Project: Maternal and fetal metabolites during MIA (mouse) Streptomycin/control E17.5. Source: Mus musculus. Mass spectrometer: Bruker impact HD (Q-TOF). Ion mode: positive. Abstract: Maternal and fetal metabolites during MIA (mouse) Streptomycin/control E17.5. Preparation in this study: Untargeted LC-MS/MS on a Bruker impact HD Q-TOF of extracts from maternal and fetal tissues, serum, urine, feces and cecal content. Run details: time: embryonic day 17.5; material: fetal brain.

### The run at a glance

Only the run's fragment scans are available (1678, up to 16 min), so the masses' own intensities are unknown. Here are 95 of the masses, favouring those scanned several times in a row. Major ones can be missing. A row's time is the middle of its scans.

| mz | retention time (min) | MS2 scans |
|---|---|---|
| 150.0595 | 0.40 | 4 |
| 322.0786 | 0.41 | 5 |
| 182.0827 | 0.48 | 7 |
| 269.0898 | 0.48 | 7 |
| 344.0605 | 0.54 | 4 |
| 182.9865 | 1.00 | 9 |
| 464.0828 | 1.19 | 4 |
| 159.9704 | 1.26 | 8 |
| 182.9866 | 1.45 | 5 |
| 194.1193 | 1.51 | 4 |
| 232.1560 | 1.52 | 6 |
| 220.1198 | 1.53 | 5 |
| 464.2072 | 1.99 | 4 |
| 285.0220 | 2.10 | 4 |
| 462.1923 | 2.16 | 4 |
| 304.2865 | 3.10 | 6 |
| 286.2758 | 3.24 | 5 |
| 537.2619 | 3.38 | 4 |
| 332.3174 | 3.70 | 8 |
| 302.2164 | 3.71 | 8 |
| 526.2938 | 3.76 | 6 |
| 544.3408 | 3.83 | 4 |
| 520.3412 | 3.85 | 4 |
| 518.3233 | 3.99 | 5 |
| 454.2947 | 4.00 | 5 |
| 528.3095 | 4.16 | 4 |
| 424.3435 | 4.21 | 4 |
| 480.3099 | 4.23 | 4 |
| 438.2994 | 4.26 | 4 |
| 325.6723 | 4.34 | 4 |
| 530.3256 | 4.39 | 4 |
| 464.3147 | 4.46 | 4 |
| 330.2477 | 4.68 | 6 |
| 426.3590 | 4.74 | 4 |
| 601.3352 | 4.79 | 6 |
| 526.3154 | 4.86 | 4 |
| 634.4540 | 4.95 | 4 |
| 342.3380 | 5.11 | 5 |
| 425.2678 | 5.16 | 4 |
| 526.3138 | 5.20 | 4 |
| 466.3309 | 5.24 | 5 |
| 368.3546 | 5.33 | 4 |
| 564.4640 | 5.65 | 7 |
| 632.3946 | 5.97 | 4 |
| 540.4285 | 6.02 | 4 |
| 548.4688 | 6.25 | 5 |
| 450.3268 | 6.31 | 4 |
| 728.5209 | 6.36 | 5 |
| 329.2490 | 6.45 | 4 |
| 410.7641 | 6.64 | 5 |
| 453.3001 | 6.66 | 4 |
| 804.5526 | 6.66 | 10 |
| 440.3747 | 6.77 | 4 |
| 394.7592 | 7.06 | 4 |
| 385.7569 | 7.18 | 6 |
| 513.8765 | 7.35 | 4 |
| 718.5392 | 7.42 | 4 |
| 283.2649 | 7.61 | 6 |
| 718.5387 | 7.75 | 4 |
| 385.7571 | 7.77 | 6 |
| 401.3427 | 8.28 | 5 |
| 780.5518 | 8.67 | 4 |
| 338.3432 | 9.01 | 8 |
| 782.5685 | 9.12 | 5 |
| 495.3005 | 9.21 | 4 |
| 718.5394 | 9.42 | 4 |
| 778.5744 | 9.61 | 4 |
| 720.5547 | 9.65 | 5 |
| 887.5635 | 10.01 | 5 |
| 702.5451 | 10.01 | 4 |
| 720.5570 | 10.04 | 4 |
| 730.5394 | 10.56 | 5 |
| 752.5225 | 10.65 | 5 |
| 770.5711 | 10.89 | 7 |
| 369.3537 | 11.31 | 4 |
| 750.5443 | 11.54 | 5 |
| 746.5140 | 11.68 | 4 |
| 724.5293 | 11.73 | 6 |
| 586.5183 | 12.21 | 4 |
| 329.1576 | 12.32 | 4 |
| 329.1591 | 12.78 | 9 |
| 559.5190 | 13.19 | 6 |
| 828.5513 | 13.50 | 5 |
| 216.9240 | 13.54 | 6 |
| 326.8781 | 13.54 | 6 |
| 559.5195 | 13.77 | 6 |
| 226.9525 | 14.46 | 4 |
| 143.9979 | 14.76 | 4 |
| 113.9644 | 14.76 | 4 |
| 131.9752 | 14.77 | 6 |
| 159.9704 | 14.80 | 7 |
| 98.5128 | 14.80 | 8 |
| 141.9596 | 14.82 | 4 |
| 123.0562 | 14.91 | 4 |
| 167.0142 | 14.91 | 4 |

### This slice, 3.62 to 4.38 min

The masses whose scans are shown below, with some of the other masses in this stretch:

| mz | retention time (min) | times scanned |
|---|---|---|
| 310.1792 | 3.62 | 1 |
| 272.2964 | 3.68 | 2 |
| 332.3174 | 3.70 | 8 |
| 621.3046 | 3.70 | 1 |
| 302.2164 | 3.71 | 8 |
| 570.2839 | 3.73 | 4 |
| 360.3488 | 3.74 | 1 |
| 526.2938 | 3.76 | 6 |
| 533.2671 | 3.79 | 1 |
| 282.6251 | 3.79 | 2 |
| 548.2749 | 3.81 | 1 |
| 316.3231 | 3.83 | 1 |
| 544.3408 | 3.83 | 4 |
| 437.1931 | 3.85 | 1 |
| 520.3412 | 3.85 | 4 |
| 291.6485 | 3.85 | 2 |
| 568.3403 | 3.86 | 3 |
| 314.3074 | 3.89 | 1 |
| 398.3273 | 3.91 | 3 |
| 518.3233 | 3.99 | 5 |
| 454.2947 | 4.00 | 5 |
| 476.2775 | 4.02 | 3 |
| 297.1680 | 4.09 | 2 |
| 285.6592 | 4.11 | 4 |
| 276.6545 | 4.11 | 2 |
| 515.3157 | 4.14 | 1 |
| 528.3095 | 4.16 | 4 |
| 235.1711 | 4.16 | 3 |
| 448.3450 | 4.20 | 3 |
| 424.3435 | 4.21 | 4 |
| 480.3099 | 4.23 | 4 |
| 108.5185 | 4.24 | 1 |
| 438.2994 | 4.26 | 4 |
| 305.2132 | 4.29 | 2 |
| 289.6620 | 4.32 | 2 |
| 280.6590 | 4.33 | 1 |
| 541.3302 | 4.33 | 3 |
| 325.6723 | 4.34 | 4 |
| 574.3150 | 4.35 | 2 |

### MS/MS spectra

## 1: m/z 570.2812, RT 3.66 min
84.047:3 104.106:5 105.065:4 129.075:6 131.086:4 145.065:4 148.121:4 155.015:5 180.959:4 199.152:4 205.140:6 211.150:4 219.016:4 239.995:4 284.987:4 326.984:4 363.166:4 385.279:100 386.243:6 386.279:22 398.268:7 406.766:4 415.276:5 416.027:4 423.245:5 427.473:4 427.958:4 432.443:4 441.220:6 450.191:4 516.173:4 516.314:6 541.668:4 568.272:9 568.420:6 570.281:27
Best ion formula, uncertain: C28H45NO9P+. A better scan would help confirm this. Confidence 0.78.
Annotated peaks: 104.106 = C5H14NO+; 131.086 = C10H11+; 211.150 = C16H19+; 385.279 = C25H37O3+ (loss of C3H8NO6P); 441.220 = C26H34O4P+; 570.281 = C28H45NO9P+ (precursor)

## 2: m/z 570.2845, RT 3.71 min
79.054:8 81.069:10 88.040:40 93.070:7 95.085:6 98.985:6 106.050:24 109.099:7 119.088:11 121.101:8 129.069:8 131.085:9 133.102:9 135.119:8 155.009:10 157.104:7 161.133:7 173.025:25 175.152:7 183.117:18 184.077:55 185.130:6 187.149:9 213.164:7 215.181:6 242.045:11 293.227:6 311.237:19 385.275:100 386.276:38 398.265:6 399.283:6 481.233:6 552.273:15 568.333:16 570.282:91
Ion formula C28H45NO9P+; adduct and structure open. Confidence 1.00.
Annotated peaks: 79.054 = C6H7+; 81.069 = C6H9+; 88.040 = C3H6NO2+; 93.070 = C7H9+; 95.085 = C7H11+; 98.985 = H4O4P+; 106.050 = C3H8NO3+; 119.088 = C9H11+; 121.101 = C9H13+; 129.069 = C10H9+; 131.085 = C10H11+; 133.102 = C10H13+; 135.119 = C10H15+; 161.133 = C12H17+; 184.077 = C12H10NO+; 187.149 = C14H19+; 213.164 = C16H21+; 215.181 = C16H23+; 552.273 = C28H43NO8P+ (loss of H2O); 570.282 = C28H45NO9P+ (precursor)

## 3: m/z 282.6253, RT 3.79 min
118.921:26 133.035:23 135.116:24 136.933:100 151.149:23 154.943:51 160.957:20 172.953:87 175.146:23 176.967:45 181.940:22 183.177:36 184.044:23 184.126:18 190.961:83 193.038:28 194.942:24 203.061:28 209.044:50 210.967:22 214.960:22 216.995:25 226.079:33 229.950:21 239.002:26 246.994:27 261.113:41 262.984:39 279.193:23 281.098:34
Reads as inorganic or metal-containing ion. A better scan would help confirm this. Confidence 0.69.

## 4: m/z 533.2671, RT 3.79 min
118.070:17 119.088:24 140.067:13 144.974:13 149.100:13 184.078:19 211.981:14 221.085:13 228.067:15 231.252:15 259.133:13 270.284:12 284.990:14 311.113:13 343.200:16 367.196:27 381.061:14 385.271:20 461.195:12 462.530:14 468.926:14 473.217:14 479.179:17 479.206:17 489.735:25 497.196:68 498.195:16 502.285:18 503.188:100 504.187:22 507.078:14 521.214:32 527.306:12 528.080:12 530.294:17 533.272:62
Best ion formula, uncertain: C27H43NaO7P+. This ion alone may not settle the call. Much of the strong signal is not assigned to this ion.

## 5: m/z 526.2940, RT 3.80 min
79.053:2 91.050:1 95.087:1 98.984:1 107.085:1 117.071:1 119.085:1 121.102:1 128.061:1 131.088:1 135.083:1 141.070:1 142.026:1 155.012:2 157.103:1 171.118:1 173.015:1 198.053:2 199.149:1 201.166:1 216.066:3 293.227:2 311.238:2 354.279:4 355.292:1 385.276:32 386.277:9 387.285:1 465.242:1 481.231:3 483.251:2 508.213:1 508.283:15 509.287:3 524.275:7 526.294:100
C27H45NO7P+; most likely C27H44NO7P as [M+H]+. No structure assigned. Confidence 0.96. Likely class: Glycerophospholipids.
Annotated peaks: 79.053 = C6H7+; 107.085 = C8H11+; 157.103 = C12H13+; 198.053 = C5H13NO5P+; 385.276 = C25H37O3+ (loss of C2H8NO4P); 483.251 = C25H40O7P+ (loss of C2H5N); 508.283 = C27H43NO6P+ (loss of H2O); 526.294 = C27H45NO7P+ (precursor)

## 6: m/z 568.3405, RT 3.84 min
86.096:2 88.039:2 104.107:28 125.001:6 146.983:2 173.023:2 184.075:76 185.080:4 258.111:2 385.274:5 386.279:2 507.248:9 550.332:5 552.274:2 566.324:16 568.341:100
Likely the lipid LPC 22:6 (C30H50NO7P, [M+H]+). Confidence 0.85.
Annotated peaks: 104.107 = C5H14NO+; 125.001 = C2H6O4P+; 550.332 = C30H49NO6P+ (loss of H2O); 568.341 = C30H51NO7P+ (precursor)

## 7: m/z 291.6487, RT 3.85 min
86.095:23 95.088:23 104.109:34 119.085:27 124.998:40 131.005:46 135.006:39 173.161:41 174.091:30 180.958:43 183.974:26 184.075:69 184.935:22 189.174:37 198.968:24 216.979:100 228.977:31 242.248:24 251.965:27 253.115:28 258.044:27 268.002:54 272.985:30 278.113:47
By mass alone: 86.095 C5H12N+. No formula scored well. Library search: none.

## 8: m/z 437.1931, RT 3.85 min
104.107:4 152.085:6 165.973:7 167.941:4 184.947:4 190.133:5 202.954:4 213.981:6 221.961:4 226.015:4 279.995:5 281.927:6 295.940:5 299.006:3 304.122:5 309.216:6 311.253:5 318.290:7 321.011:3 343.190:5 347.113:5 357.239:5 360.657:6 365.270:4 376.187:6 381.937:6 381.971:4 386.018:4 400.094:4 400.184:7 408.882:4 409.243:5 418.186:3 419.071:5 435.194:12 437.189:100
Neutral losses: SO3 to 357.239. By mass alone: 104.107 C5H14NO+. Possible markers: 104.107 (choline). No formula scored well. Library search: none.

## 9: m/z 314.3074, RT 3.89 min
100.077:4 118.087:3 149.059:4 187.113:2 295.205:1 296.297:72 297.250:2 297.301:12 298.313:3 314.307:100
C19H40NO2+; most likely C19H39NO2 as [M+H]+. No structure assigned. Confidence 0.88.
Annotated peaks: 100.077 = C5H10NO+; 296.297 = C19H38NO+ (loss of H2O); 314.307 = C19H40NO2+ (precursor)

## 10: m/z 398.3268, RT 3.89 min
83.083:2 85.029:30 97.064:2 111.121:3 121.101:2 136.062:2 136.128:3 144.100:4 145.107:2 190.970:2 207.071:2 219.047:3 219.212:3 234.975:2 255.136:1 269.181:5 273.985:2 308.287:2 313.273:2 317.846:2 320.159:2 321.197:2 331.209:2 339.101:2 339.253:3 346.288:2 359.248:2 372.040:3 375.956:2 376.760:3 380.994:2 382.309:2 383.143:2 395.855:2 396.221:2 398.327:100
Ion formula C23H44NO4+; adduct and structure open. Confidence 0.98. Likely class: Fatty Acyls.
Annotated peaks: 85.029 = C4H5O2+; 97.064 = C6H9O+; 121.101 = C9H13+; 136.062 = C4H10NO4+; 219.212 = C16H27+ (loss of C7H17NO4); 313.273 = C19H37O3+ (loss of C4H7NO); 339.253 = C20H35O4+ (loss of C3H9N); 398.327 = C23H44NO4+ (precursor)

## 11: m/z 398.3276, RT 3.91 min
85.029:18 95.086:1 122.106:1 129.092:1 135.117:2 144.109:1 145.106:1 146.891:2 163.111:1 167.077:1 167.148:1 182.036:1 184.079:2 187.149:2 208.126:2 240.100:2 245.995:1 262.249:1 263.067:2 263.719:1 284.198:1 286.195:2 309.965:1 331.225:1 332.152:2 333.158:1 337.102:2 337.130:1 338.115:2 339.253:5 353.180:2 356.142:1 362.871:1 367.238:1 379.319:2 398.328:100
Best ion formula, uncertain: C23H44NO4+. Confidence 0.81. Likely class: Fatty Acyls.
Annotated peaks: 85.029 = C4H5O2+; 95.086 = C7H11+; 129.092 = C7H13O2+; 135.117 = C10H15+; 187.149 = C14H19+; 339.253 = C20H35O4+ (loss of C3H9N); 398.328 = C23H44NO4+ (precursor)

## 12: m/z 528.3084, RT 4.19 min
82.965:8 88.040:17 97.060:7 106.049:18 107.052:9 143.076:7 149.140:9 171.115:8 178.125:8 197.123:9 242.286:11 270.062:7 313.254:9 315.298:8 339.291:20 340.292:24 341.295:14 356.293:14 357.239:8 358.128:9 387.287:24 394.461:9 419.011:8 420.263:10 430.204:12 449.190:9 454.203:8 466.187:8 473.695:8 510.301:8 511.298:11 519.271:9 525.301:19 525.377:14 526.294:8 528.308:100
[M+H]+ of LPE 22:5, C27H46NO7P (rule-based lipid annotation).
Annotated peaks: 88.040 = C3H6NO2+; 106.049 = C3H8NO3+; 178.125 = C11H16NO+; 242.286 = C16H36N+; 313.254 = C22H33O+; 339.291 = C21H39O3+ (loss of C6H8NO4P); 357.239 = C16H38O6P+ (loss of C11H9NO); 430.204 = C20H33NO7P+ (loss of C7H14); 510.301 = C27H45NO6P+ (loss of H2O); 528.308 = C27H47NO7P+ (precursor)

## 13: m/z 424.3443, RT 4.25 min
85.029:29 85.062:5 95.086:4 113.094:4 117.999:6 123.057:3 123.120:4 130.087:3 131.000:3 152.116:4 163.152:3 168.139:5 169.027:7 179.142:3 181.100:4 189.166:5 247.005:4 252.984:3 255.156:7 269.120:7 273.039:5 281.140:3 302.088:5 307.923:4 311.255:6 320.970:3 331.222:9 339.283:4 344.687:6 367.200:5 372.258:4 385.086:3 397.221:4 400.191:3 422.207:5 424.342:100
Best ion formula, uncertain: C25H46NO4+. A better scan would help confirm this.

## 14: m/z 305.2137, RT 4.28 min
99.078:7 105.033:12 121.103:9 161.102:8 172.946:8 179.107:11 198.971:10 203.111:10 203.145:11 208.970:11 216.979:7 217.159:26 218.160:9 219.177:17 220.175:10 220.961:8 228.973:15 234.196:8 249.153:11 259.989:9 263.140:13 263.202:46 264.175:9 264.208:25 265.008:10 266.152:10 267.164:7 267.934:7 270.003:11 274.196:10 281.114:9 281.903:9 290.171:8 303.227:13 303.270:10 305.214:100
Ion formula C19H29O3+; adduct and structure open. A better scan would help confirm this.

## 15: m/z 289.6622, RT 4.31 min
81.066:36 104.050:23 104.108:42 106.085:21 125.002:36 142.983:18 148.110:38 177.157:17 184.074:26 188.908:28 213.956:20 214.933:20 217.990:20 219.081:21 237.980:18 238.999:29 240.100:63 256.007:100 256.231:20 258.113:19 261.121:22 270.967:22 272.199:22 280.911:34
No formula scored well. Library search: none.

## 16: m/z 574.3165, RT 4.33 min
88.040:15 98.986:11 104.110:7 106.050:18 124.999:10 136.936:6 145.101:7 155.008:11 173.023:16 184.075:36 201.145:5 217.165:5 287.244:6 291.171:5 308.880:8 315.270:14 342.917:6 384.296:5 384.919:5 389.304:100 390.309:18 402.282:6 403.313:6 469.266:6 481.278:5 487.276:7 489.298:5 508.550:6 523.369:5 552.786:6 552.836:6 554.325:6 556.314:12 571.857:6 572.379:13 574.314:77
Likely the lipid LPS 22:4 (C28H48NO9P, [M+H]+). Confidence 0.75.
Annotated peaks: 88.040 = C3H6NO2+; 98.986 = H4O4P+; 106.050 = C3H8NO3+; 124.999 = C2H6O4P+; 145.101 = C11H13+; 291.171 = C14H28O4P+; 315.270 = C22H35O+; 389.304 = C25H41O3+ (loss of C3H8NO6P); 402.282 = C21H41NO4P+ (loss of C7H8O5); 469.266 = C28H37O6+; 489.298 = C25H46O7P+ (loss of C3H3NO2); 574.314 = C28H49NO9P+ (precursor)

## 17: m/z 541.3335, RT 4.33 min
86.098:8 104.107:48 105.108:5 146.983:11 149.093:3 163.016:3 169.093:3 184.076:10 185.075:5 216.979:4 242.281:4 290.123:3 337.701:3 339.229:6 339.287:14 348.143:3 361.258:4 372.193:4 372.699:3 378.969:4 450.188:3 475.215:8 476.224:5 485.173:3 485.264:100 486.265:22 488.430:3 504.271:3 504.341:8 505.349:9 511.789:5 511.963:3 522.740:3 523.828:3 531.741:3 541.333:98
By mass alone: 104.107 C5H14NO+, 86.098 C5H12N+. Possible markers: 104.107 (choline). No formula scored well. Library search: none.

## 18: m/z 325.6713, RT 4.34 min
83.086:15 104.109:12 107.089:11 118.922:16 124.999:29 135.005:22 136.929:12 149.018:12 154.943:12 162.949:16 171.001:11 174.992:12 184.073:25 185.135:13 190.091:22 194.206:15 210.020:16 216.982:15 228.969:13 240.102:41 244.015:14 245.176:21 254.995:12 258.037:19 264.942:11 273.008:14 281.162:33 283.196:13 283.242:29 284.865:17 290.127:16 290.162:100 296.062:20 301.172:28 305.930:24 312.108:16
By mass alone: 104.109 C5H14NO+, 83.086 C6H11+. No formula scored well. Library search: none.

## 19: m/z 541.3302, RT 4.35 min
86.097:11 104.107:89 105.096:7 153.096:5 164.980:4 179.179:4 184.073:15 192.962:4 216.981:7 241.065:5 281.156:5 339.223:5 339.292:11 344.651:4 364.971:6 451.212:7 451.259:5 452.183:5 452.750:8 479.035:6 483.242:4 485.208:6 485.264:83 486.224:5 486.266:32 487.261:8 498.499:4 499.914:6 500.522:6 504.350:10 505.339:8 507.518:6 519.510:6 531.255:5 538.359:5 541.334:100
By mass alone: 104.107 C5H14NO+, 86.097 C5H12N+. Possible markers: 104.107 (choline). No formula scored well. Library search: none.

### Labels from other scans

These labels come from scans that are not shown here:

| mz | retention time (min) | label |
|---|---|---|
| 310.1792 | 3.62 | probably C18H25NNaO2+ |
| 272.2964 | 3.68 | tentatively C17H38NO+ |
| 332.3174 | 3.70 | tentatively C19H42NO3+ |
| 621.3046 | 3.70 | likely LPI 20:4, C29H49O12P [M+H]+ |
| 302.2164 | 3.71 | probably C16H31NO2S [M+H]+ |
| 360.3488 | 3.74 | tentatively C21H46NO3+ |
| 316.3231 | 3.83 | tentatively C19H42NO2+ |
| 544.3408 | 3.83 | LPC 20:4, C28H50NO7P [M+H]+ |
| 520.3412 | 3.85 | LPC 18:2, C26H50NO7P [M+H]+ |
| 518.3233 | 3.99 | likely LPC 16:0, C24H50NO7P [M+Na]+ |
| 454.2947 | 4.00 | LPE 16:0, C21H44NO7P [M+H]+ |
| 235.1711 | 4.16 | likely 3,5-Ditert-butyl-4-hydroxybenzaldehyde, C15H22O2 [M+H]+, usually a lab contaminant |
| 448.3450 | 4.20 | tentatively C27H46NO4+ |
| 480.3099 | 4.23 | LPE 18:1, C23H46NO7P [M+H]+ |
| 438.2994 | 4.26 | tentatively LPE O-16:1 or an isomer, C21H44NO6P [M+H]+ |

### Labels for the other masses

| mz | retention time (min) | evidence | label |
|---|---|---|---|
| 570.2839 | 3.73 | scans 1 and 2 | tentatively C28H45NO9P+ |
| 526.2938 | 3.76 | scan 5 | probably C27H44NO7P [M+H]+ |
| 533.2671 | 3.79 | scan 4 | tentatively C27H43NaO7P+ (the spectrum may be mixed) |
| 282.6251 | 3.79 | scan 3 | probably an inorganic or metal-containing ion |
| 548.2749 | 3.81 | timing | probably [M+Na]+ of the molecule that gives 526.2938 (C27H44NO7P) |
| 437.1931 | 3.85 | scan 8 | unknown |
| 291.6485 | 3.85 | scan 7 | unknown |
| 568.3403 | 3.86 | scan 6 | likely LPC 22:6, C30H50NO7P [M+H]+ |
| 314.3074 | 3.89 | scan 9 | probably C19H39NO2 [M+H]+ |
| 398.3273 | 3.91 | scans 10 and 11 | C23H44NO4+ |
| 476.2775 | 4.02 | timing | probably [M+Na]+ of the molecule that gives 454.2947 (LPE 16:0) |
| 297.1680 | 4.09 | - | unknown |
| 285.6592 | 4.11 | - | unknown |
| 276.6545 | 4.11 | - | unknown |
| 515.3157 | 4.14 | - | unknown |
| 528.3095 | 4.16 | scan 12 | LPE 22:5, C27H46NO7P [M+H]+ |
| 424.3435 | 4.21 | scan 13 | tentatively C25H46NO4+ |
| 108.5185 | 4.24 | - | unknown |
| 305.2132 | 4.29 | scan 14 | probably C19H29O3+ |
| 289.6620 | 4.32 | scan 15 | unknown |
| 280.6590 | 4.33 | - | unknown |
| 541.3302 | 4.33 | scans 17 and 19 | unknown |
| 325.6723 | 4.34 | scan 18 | unknown |
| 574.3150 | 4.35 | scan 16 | likely LPS 22:4, C28H48NO9P [M+H]+ |

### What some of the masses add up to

- At 3.76 min, 2 masses probably come from one molecule, C27H44NO7P: 526.2938 [M+H]+ and 548.2749 [M+Na]+.
- At 4.00 min, 2 masses probably come from one molecule, LPE 16:0 (C21H44NO7P): 454.2947 [M+H]+ and 476.2775 [M+Na]+.